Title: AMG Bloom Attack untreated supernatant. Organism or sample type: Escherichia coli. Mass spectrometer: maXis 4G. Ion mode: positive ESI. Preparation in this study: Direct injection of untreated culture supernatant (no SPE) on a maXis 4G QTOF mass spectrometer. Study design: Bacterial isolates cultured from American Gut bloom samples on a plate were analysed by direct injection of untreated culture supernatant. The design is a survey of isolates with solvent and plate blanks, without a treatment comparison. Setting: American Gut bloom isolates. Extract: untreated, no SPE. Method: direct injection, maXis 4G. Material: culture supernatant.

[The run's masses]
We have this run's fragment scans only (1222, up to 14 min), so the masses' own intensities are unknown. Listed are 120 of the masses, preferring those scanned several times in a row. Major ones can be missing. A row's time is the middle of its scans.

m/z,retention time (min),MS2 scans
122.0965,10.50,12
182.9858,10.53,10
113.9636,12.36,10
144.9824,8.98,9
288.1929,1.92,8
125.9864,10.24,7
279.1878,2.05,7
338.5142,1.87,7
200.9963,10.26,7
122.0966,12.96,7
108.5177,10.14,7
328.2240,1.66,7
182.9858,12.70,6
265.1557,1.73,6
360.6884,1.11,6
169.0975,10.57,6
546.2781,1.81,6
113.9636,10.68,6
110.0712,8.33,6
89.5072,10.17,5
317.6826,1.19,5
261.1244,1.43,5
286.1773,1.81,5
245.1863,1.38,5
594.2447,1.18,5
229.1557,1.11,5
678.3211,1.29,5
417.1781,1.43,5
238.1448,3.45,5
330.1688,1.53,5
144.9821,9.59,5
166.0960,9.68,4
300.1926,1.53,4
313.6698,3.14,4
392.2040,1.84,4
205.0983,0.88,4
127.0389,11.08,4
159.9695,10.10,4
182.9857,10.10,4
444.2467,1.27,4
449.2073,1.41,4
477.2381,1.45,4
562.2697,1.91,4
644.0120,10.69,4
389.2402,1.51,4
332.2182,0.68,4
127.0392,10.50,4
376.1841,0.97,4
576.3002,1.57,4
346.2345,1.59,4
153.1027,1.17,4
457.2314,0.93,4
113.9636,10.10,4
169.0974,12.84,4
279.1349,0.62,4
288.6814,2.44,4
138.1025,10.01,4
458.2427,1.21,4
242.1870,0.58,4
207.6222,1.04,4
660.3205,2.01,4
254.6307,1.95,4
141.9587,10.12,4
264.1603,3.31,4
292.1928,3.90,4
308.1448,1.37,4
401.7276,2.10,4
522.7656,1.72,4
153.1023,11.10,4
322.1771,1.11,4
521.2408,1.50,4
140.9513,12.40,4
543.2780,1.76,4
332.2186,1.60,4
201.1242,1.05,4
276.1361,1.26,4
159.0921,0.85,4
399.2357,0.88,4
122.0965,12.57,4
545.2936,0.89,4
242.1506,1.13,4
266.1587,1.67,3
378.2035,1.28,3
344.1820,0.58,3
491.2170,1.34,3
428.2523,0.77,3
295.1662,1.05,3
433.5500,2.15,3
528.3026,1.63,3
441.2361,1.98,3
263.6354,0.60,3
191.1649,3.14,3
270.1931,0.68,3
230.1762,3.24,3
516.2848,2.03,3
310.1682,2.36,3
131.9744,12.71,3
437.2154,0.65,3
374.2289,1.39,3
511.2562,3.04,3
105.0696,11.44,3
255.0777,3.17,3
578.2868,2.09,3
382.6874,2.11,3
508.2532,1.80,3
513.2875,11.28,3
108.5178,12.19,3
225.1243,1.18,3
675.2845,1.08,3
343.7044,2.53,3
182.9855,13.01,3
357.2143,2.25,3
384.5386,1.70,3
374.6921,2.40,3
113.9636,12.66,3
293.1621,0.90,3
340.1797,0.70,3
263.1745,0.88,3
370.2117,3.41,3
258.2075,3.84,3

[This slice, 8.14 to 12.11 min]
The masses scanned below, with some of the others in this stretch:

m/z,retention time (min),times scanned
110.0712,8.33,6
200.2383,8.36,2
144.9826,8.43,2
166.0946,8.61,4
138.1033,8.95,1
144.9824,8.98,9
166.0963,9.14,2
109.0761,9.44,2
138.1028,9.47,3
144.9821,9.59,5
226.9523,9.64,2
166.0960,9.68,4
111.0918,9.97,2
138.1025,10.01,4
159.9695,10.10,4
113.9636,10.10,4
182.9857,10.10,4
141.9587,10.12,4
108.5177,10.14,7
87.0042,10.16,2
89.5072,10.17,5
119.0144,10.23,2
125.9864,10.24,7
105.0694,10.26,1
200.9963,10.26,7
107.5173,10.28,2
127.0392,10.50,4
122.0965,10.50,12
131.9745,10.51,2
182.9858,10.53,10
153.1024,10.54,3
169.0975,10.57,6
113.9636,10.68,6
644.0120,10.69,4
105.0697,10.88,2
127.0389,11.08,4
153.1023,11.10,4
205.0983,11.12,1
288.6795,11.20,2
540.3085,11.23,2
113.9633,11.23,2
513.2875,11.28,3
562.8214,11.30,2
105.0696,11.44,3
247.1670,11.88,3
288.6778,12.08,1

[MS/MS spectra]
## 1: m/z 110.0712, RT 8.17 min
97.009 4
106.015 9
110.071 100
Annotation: Best ion formula, uncertain: C5H8N3+. This scan alone may not settle the call.

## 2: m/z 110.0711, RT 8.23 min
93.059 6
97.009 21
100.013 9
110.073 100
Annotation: Best ion formula, uncertain: C5H8N3+.

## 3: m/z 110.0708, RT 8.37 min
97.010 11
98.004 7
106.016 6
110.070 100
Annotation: Likely formula C5H7N3 ([M+H]+, ion C5H8N3+).

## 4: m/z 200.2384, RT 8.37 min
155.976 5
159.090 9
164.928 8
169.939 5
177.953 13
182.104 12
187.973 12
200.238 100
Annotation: Best ion formula, uncertain: C13H30N+.

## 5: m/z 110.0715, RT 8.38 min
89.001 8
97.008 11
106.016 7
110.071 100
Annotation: The ion is C5H8N3+. This scan alone may not settle the call.

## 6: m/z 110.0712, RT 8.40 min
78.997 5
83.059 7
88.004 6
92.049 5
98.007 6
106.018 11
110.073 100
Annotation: Best ion formula, uncertain: C5H8N3+. This scan alone may not settle the call.

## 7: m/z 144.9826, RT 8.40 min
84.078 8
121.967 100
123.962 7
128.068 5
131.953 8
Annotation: Best ion formula, uncertain: C5H2N2NaS+. This scan alone may not settle the call. Much of the strong signal is not assigned to this ion.

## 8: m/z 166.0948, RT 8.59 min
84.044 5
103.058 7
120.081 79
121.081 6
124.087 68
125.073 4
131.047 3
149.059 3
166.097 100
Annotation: Fragments with one fitting formula: 124.087 C6H10N3+. No confident formula. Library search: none.

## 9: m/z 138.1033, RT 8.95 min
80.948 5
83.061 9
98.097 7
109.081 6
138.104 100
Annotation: Likely formula C7H11N3 ([M+H]+, ion C7H12N3+). (p = 0.93).
Annotated peaks:
138.104 precursor
98.097 C6H12N+ loss of CN2
83.061 C4H7N2+ loss of C3H5N
Possible structures for C7H11N3 [M+H]+ (probability):
2-methyl-3,3a,4,5-tetrahydropyrazolo[1,5-a]pyrazine, CC1=NN2C=CNCC2C1 (7%)
2,4-diethyl-1,3,5-triazine, CCc1ncnc(CC)n1 (4%)
6,7,8,9-tetrahydro-5H-imidazo[1,2-d][1,4]diazepine, c1cn2c(n1)CCNCC2 (3%)
other (86%)

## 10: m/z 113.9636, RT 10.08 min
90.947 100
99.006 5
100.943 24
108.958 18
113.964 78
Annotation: Reads as inorganic or metal-containing ion. (p = 0.80)

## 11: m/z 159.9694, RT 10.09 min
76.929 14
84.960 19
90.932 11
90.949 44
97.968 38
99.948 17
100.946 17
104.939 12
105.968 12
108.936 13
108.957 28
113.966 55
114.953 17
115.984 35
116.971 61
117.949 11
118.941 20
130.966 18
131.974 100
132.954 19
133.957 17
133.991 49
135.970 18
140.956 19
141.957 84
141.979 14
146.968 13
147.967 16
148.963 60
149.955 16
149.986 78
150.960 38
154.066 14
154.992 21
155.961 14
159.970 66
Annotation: Best ion formula, uncertain: C4H2NO4S+. This scan alone may not settle the call. Much of the strong signal is not assigned to this ion.

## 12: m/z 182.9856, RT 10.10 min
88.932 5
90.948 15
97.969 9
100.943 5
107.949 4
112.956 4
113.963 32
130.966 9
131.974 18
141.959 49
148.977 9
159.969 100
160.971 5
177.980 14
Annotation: Reads as inorganic or metal-containing ion. (p = 0.80)

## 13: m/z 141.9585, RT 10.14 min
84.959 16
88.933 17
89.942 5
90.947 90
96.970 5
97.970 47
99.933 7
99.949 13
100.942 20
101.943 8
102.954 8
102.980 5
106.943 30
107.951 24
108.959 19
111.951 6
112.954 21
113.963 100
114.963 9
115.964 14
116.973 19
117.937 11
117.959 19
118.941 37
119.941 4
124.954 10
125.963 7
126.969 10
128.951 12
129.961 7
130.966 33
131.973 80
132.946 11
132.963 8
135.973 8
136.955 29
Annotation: Reads as inorganic or metal-containing ion. (p = 0.80)

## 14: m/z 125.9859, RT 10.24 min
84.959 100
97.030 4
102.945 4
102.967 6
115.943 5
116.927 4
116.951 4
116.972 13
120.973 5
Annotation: Reads as inorganic or metal-containing ion. This scan alone may not settle the call. (p = 0.78)

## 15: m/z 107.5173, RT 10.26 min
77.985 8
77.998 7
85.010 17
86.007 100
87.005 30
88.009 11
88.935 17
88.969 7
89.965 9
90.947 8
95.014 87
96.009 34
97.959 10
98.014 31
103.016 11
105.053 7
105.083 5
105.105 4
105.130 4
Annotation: No confident formula. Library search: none.

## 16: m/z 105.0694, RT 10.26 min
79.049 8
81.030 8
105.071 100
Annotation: The ion is C8H9+. This scan alone may not settle the call.

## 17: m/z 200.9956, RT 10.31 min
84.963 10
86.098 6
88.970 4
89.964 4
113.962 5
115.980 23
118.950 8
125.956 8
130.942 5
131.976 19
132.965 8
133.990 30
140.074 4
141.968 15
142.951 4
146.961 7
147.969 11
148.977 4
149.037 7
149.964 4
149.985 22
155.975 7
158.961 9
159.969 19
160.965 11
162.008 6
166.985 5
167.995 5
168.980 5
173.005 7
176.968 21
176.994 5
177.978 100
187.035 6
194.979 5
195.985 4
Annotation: Reads as inorganic or metal-containing ion. This scan alone may not settle the call. (p = 0.78)

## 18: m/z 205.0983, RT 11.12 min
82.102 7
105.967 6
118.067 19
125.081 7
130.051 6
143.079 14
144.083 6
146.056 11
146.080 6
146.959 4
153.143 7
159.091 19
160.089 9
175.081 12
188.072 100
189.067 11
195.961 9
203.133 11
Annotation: Likely formula C11H12N2O2 ([M+H]+, ion C11H13N2O2+). (p = 0.95).
Annotated peaks:
189.067 C10H9N2O2+ loss of CH4
188.072 C11H10NO2+ loss of NH3
Possible structures for C11H12N2O2 [M+H]+ (probability):
2-(1H-indol-3-ylmethylamino)acetic acid, O=C(O)CNCc1c[nH]c2ccccc12 (18%)
Tryptophan, NC(Cc1c[nH]c2ccccc12)C(=O)O (6%)
other (76%)

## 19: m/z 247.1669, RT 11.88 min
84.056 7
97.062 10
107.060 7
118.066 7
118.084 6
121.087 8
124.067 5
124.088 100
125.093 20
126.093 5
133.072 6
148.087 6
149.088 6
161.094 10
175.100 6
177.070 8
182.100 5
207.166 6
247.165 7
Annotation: The ion is C12H19N6+. (p = 0.94).
Annotated peaks:
247.165 precursor
148.087 C8H10N3+ loss of C4H9N3
124.088 C6H10N3+
118.066 C8H8N+
107.060 C6H7N2+
84.056 C3H6N3+

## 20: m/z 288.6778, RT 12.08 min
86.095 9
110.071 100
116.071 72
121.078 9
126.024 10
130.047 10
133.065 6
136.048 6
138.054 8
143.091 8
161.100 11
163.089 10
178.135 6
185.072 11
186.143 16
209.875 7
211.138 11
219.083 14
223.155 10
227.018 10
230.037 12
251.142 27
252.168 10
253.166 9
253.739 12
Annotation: No confident formula. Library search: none.

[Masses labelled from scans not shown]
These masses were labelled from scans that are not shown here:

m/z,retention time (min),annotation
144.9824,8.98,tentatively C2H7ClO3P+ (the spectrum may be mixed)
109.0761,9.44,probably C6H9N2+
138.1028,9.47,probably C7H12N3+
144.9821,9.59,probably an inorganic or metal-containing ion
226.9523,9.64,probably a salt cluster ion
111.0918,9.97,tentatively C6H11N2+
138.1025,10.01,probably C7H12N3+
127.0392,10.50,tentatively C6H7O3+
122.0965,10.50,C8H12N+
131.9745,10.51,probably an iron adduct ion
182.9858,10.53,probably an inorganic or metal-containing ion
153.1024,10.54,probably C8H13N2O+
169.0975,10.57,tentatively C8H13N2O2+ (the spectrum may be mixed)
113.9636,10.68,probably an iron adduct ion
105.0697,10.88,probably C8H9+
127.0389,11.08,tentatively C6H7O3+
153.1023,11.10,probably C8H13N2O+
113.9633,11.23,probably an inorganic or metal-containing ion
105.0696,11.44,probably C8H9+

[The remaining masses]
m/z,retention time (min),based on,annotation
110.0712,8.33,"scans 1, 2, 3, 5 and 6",probably C5H7N3 [M+H]+
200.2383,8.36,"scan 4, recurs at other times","tentatively C13H30N+ (perhaps background, or a peak's tail)"
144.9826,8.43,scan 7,tentatively C5H2N2NaS+ (the spectrum may be mixed)
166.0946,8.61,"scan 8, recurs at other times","unknown (perhaps background, or a peak's tail)"
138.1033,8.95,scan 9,probably C7H11N3 [M+H]+
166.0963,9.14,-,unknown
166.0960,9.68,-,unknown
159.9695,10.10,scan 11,tentatively C4H2NO4S+ (the spectrum may be mixed)
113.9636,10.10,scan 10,probably an inorganic or metal-containing ion
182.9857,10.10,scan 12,probably an inorganic or metal-containing ion
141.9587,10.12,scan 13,probably an inorganic or metal-containing ion
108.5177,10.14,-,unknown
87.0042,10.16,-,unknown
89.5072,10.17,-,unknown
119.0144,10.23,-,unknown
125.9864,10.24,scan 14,probably an inorganic or metal-containing ion
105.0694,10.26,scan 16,probably C8H9+
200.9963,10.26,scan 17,probably an inorganic or metal-containing ion
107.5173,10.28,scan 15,unknown
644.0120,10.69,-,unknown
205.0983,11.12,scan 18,probably C11H12N2O2 [M+H]+
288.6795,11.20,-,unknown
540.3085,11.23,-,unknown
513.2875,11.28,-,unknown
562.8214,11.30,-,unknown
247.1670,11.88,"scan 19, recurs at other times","C12H19N6+ (perhaps background, or a peak's tail)"
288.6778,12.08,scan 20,unknown